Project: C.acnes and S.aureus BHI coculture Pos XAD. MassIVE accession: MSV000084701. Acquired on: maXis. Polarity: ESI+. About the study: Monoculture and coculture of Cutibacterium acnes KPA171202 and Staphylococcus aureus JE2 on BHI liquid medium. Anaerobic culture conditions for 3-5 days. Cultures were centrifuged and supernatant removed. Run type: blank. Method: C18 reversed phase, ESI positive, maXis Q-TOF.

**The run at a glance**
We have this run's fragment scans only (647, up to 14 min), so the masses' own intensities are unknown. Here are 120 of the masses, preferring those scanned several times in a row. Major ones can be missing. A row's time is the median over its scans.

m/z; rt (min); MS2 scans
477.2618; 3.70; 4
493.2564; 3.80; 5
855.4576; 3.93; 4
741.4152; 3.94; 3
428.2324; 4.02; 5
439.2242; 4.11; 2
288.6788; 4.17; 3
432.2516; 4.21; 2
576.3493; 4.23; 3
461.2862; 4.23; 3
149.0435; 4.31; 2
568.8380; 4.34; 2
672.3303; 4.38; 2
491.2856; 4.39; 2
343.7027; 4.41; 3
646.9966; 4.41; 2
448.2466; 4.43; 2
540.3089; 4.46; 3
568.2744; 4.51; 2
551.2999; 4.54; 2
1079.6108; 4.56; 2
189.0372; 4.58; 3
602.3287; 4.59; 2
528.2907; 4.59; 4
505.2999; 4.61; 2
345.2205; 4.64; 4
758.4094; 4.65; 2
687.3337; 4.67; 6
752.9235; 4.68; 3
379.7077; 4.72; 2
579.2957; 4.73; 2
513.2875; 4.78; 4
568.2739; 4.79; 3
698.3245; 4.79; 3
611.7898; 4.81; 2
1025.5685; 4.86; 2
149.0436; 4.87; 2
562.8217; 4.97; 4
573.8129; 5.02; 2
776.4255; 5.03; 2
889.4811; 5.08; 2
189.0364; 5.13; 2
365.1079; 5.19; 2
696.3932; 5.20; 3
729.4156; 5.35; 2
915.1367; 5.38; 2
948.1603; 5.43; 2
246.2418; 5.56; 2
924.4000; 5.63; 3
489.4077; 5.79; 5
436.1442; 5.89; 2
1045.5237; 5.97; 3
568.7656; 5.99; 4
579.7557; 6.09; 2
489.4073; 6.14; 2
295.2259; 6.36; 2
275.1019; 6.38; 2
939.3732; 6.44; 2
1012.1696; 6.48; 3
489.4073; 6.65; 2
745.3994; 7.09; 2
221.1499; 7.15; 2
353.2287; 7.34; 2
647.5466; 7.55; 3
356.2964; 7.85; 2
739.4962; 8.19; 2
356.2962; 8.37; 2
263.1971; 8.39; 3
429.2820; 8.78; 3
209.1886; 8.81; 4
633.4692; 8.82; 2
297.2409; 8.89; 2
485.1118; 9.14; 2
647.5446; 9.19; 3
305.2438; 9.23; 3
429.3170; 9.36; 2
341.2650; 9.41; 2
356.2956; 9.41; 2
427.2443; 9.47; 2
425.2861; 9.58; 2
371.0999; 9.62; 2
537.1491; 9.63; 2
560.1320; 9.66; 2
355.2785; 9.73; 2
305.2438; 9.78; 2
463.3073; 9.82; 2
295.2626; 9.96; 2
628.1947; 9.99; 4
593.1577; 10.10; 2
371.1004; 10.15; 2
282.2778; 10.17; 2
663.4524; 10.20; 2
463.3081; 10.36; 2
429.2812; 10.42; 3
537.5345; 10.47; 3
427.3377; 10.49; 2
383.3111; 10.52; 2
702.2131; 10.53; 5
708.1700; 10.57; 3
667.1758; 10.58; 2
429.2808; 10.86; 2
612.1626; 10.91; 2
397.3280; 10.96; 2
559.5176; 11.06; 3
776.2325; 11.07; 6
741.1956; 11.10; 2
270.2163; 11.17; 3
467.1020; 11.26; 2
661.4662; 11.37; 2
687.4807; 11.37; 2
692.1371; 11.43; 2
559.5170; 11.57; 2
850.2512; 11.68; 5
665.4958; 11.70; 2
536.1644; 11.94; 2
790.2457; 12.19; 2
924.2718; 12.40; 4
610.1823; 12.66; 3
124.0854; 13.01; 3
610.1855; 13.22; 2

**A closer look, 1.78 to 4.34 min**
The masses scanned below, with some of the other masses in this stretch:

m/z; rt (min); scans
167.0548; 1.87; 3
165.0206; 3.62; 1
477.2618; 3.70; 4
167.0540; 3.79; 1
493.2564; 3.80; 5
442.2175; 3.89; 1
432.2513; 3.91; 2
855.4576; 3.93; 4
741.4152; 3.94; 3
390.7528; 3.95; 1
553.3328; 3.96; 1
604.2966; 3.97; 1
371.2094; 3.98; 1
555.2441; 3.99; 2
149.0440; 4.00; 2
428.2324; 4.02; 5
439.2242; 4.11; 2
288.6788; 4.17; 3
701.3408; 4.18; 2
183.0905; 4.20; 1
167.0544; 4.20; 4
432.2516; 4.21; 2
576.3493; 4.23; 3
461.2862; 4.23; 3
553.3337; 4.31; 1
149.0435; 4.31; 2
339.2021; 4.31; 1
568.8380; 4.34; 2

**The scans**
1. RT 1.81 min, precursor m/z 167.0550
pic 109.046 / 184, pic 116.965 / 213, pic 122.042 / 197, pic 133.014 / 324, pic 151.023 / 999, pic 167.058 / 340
Best ion formula, uncertain: C5H11O6+.
Structure candidates for C5H10O6 [M+H]+, most likely first: 32% Xylonic acid, O=C(O)C(O)C(O)C(O)CO; 68% not listed
Assigned peaks: 151.023 C4H7O6+ loss of CH4

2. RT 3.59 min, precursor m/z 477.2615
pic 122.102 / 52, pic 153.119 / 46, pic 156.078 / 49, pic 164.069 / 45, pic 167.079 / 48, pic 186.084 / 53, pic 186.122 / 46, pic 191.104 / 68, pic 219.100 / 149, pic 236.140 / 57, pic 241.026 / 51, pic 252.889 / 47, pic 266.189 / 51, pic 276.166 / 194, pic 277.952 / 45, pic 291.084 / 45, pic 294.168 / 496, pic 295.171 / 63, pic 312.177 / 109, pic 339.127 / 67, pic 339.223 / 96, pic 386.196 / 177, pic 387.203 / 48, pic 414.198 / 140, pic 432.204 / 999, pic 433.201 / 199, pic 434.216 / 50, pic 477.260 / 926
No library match. Formula: undetermined. Neutral losses: C2H7N to 432.204, C3H9NO2 to 386.196.

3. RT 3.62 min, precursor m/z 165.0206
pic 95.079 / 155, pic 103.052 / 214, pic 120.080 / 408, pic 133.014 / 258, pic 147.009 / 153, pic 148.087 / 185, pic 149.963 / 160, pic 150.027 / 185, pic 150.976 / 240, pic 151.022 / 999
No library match. Formula: undetermined. Neutral losses: H2O to 147.009.

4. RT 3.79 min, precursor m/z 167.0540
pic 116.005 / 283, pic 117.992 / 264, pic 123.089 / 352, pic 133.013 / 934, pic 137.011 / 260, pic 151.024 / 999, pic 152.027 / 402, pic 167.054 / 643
Best ion formula, uncertain: C5H11O6+. This spectrum alone may not be enough to confirm it.
Structure candidates for C5H10O6 [M+H]+, most likely first: 19% Xylonic acid, O=C(O)C(O)C(O)C(O)CO; 3% Xylan,Birch, OC1OC(O)C(O)C(O)C1O; 78% not listed
Assigned peaks: 167.054 C5H11O6+ precursor; 151.024 C4H7O6+ loss of CH4; 133.013 C4H5O5+

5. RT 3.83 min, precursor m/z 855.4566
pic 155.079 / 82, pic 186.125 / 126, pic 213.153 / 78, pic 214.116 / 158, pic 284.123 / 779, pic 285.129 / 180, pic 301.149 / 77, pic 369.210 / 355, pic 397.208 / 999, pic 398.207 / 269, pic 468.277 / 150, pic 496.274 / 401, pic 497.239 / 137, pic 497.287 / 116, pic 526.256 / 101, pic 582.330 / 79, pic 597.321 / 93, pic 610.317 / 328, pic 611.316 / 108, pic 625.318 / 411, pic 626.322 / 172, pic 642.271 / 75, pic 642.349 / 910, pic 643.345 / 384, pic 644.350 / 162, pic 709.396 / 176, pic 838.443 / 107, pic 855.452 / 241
Best ion formula, uncertain: C37H63N10O13+.
Assigned peaks: 855.452 C37H63N10O13+ precursor; 709.396 C31H53N10O9+; 642.271 C26H40N7O12+; 284.123 C12H18N3O5+

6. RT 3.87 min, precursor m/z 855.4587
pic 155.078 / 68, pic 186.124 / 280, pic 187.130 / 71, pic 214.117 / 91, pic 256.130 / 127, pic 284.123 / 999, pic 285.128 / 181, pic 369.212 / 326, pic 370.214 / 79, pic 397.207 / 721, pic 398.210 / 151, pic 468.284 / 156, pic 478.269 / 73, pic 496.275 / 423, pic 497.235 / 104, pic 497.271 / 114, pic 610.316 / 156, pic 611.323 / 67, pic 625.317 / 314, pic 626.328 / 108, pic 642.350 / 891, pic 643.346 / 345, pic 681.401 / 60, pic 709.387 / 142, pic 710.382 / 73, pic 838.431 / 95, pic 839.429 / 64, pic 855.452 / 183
Best ion formula, uncertain: C37H63N10O13+.
Assigned peaks: 855.452 C37H63N10O13+ precursor; 838.431 C37H60N9O13+ loss of NH3; 256.130 C12H14N7+; 214.117 C9H16N3O3+

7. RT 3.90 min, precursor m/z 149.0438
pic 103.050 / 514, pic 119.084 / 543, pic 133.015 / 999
Best ion formula, uncertain: C5H9O5+. A better scan would help confirm this. Some main peaks are unassigned, so the spectrum may be mixed.

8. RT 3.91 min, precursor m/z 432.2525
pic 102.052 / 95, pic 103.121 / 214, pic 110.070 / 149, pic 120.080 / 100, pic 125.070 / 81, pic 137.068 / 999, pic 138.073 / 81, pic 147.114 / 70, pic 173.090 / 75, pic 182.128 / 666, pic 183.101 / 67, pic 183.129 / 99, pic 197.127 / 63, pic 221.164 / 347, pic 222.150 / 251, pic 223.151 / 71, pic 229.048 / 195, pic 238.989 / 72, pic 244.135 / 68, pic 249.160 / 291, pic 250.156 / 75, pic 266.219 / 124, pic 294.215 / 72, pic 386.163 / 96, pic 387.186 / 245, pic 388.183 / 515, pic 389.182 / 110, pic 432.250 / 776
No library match. Formula: undetermined. Fragments with one fitting formula: 120.080 C8H10N+, 110.070 C5H8N3+.

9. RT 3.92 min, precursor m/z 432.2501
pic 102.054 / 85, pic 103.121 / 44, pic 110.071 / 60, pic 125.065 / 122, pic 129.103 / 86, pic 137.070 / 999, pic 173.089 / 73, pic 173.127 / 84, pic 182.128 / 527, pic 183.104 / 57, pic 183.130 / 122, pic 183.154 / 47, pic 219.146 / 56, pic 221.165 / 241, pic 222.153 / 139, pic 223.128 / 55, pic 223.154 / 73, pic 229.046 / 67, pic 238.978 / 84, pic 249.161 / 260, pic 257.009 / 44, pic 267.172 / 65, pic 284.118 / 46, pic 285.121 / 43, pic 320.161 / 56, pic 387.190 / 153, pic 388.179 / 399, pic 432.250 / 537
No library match. Formula: undetermined. Fragments with one fitting formula: 110.071 C5H8N3+, 102.054 C4H8NO2+.

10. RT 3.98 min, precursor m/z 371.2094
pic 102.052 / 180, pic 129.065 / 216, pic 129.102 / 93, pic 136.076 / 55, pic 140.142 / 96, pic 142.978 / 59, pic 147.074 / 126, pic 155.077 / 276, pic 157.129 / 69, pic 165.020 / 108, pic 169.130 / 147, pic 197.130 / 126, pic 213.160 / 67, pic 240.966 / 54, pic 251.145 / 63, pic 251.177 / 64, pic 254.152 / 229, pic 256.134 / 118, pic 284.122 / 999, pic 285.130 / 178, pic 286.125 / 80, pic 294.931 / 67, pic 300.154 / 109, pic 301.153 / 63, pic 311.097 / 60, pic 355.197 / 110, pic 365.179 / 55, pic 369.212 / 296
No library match. Formula: undetermined. Fragments with one fitting formula: 140.142 C9H18N+, 136.076 C8H10NO+, 129.065 C5H9N2O2+.

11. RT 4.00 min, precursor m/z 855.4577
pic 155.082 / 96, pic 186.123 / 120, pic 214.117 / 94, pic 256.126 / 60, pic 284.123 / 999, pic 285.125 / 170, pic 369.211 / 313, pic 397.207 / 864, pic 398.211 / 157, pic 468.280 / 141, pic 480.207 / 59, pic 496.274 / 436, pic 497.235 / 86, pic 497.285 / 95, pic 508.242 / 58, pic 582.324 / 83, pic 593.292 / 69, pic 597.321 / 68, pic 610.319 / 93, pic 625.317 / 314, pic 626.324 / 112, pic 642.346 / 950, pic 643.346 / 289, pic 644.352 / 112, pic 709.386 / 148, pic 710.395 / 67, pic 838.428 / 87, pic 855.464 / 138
Best ion formula, uncertain: C37H63N10O13+.
Assigned peaks: 855.464 C37H63N10O13+ precursor; 838.428 C37H60N9O13+ loss of NH3; 508.242 C16H38N5O13+; 186.123 C8H16N3O2+; 155.082 C7H11N2O2+

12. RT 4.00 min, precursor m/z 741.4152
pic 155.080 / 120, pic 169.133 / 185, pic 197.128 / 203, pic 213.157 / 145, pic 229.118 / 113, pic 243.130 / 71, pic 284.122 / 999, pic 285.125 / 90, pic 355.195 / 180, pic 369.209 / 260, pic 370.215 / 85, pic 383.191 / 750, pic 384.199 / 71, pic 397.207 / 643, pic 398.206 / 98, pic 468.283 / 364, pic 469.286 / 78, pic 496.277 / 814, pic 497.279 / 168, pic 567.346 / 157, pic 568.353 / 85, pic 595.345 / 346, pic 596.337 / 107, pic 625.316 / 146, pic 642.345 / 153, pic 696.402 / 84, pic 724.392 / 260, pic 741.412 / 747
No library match. Formula candidates: C37H61N2O13+ 0.22. Fragments with one fitting formula: 169.133 C9H17N2O+.

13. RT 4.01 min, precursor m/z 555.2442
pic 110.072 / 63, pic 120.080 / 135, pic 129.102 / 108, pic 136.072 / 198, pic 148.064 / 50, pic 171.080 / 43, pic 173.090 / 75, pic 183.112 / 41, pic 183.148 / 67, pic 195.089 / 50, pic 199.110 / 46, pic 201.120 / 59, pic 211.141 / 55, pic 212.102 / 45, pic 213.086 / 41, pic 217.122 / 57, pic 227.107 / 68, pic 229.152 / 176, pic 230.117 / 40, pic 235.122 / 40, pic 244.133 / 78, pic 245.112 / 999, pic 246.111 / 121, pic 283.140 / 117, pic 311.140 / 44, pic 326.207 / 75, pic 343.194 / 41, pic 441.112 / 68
Best ion formula, uncertain: C28H35N4O8+.
Structure candidates for C28H34N4O8 [M+H]+, most likely first: 8% NC(Cc1ccccc1)C(=O)NC(Cc1ccc(O)cc1)C(=O)N1CCCC1C(=O)NC(CCC(=O)O)C(=O)O (in silico); 4% NC(Cc1ccc(O)cc1)C(=O)NC(Cc1ccccc1)C(=O)N1CCCC1C(=O)NC(CCC(=O)O)C(=O)O (in silico); 88% not listed
Assigned peaks: 326.207 C16H28N3O4+; 283.140 C12H19N4O4+; 246.111 C14H16NO3+; 245.112 C10H17N2O5+; 244.133 C15H18NO2+; 227.107 C15H15O2+; 217.122 C14H17O2+; 213.086 C9H13N2O4+; 212.102 C9H14N3O3+; 199.110 C14H15O+; 183.148 C10H19N2O+; 183.112 C9H15N2O2+; 171.080 C12H11O+; 129.102 C6H13N2O+; 120.080 C8H10N+; 110.072 C5H8N3+

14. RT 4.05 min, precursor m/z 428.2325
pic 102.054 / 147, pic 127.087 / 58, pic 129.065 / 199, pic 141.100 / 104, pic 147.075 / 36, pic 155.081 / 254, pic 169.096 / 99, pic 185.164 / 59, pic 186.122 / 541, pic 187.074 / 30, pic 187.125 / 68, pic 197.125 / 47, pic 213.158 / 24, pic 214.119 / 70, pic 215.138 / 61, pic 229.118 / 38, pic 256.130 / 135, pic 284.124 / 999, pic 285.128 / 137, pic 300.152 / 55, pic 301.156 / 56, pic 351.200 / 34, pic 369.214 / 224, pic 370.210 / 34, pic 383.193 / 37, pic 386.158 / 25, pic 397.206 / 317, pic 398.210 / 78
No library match. Formula: undetermined. Fragments with one fitting formula: 129.065 C5H9N2O2+, 127.087 C6H11N2O+, 102.054 C4H8NO2+.

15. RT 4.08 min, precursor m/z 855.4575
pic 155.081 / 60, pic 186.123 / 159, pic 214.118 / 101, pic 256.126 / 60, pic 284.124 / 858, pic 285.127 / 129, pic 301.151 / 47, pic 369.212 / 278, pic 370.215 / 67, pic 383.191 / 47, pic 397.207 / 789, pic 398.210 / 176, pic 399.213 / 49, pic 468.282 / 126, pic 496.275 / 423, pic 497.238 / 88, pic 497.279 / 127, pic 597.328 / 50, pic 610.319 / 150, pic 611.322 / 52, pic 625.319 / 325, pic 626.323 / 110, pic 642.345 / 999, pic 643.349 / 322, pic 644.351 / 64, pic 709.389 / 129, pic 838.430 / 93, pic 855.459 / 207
Best ion formula, uncertain: C37H63N10O13+.
Assigned peaks: 855.459 C37H63N10O13+ precursor; 838.430 C37H60N9O13+ loss of NH3; 214.118 C9H16N3O3+; 186.123 C8H16N3O2+; 155.081 C7H11N2O2+

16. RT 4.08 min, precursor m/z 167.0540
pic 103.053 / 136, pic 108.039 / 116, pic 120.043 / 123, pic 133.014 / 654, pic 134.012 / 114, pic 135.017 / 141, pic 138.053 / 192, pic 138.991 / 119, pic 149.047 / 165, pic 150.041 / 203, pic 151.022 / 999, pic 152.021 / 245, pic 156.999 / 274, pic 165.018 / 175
Best ion formula, uncertain: C5H11O6+. Another ion of the same compound would help confirm this. Some main peaks are unassigned, so the spectrum may be mixed.

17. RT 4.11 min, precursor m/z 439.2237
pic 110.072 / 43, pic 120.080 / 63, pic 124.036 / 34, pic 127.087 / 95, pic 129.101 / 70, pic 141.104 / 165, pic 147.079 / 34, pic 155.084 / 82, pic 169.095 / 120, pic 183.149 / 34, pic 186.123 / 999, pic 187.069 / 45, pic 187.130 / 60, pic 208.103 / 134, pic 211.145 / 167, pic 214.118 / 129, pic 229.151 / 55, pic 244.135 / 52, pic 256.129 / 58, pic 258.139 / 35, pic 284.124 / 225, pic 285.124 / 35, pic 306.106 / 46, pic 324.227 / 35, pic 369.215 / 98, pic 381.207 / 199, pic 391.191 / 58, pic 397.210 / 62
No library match. Formula: undetermined. Fragments with one fitting formula: 127.087 C6H11N2O+, 120.080 C8H10N+.

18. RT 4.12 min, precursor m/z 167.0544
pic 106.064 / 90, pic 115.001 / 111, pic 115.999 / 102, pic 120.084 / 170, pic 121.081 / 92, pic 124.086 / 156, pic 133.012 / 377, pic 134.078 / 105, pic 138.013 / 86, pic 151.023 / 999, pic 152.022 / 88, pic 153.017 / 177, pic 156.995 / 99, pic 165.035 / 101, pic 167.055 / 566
The ion is C5H11O6+. Another ion of the same compound would help confirm this.
Assigned peaks: 167.055 C5H11O6+ precursor; 151.023 C4H7O6+ loss of CH4; 133.012 C4H5O5+; 115.001 C4H3O4+

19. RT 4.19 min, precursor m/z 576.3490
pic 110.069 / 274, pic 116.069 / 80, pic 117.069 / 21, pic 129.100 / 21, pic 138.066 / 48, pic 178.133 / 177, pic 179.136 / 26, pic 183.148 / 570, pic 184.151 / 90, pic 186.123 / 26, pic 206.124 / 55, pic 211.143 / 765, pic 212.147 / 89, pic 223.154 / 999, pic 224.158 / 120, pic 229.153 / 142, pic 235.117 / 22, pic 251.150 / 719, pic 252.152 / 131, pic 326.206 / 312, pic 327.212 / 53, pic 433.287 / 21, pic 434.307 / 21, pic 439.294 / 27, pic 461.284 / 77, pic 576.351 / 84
C28H46N7O6+; most likely C28H45N7O6 as [M+H]+. No structure assigned. Class: Polypeptides.
Structure candidates for C28H45N7O6 [M+H]+, most likely first: 13% CC(C)CC(NC(=O)C1CCCN1C(=O)C(CC(C)C)NC(=O)C(N)Cc1cnc[nH]1)C(=O)N1CCCC1C(=O)O; 4% CCC(C)C(NC(=O)C1CCCN1C(=O)C(NC(=O)C(N)Cc1cnc[nH]1)C(C)CC)C(=O)N1CCCC1C(=O)O (in silico); 3% CCC(C)C(NC(=O)C(N)Cc1cnc[nH]1)C(=O)N1CCCC1C(=O)NC(CC(C)C)C(=O)N1CCCC1C(=O)O (in silico); 80% not listed
Assigned peaks: 576.351 C28H46N7O6+ precursor; 461.284 C23H37N6O4+; 251.150 C12H19N4O2+; 211.143 C11H19N2O2+; 206.124 C6H16N5O3+; 183.148 C10H19N2O+; 178.133 C10H16N3+; 138.066 C6H8N3O+; 116.069 C5H10NO2+

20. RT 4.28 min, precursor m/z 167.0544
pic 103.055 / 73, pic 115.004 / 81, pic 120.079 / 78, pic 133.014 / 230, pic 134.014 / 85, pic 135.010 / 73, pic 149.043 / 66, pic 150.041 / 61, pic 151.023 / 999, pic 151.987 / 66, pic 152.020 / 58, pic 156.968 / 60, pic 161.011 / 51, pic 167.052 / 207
Best ion formula, uncertain: C5H11O6+. This spectrum alone may not be enough to confirm it.
Assigned peaks: 151.023 C4H7O6+ loss of CH4; 149.043 C5H9O5+ loss of H2O

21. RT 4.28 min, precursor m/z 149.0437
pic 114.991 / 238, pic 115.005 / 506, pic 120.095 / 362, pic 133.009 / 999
Best ion formula, uncertain: C5H9O5+. A better scan would help confirm this. Some main peaks are unassigned, so the spectrum may be mixed.

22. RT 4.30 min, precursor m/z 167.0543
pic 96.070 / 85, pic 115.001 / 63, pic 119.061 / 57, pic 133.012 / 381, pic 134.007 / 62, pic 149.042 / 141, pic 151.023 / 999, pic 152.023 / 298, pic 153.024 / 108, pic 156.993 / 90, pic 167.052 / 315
Best ion formula, uncertain: C5H11O6+. This spectrum alone may not be enough to confirm it.
Structure candidates for C5H10O6 [M+H]+, most likely first: 19% Xylonic acid, O=C(O)C(O)C(O)C(O)CO; 3% Xylan,Birch, OC1OC(O)C(O)C(O)C1O; 78% not listed
Assigned peaks: 151.023 C4H7O6+ loss of CH4; 133.012 C4H5O5+

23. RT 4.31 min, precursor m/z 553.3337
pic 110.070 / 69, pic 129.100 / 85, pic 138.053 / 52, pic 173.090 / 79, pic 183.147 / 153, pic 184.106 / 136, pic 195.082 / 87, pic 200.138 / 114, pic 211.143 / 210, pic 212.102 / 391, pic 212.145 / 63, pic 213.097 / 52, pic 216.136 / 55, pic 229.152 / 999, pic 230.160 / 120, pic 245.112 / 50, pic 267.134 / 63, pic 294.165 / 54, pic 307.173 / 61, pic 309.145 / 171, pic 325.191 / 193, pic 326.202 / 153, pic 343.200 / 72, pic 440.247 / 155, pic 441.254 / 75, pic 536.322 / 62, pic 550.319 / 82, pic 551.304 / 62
C26H45N6O7+; most likely C26H44N6O7 as [M+H]+. No structure assigned.
Assigned peaks: 440.247 C20H34N5O6+; 343.200 C20H27N2O3+; 326.202 C11H28N5O6+; 309.145 C15H21N2O5+; 294.165 C11H24N3O6+; 245.112 C10H17N2O5+; 230.160 C9H20N5O2+; 212.102 C9H14N3O3+; 211.143 C11H19N2O2+; 200.138 C9H18N3O2+; 184.106 C6H12N6O+•; 110.070 C5H8N3+

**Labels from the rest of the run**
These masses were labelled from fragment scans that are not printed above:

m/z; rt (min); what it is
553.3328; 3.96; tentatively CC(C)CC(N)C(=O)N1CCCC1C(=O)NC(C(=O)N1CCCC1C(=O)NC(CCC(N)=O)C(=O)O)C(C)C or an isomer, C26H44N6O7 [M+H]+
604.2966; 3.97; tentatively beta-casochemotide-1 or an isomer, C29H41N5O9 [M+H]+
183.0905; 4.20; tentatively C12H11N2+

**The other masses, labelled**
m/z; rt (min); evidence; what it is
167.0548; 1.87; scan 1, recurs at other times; tentatively C5H11O6+ (perhaps background, or a peak's tail)
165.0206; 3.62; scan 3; unknown
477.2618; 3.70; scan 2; unknown
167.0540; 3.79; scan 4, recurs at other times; tentatively C5H11O6+ (perhaps background, or a peak's tail)
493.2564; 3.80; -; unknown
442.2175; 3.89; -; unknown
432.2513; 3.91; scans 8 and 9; unknown
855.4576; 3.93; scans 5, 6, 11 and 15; tentatively C37H63N10O13+
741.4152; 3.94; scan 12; unknown
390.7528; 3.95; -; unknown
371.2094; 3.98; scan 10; unknown
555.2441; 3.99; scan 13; tentatively C28H35N4O8+
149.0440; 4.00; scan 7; tentatively C5H9O5+ (the spectrum may be mixed)
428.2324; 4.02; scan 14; unknown
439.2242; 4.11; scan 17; unknown
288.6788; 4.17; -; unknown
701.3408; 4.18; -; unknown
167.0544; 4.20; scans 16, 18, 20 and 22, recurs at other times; tentatively C5H11O6+ (the spectrum may be mixed) (perhaps background, or a peak's tail)
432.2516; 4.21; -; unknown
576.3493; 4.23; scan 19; probably C28H45N7O6 [M+H]+
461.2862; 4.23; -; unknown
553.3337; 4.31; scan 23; probably C26H44N6O7 [M+H]+
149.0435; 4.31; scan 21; tentatively C5H9O5+ (the spectrum may be mixed)
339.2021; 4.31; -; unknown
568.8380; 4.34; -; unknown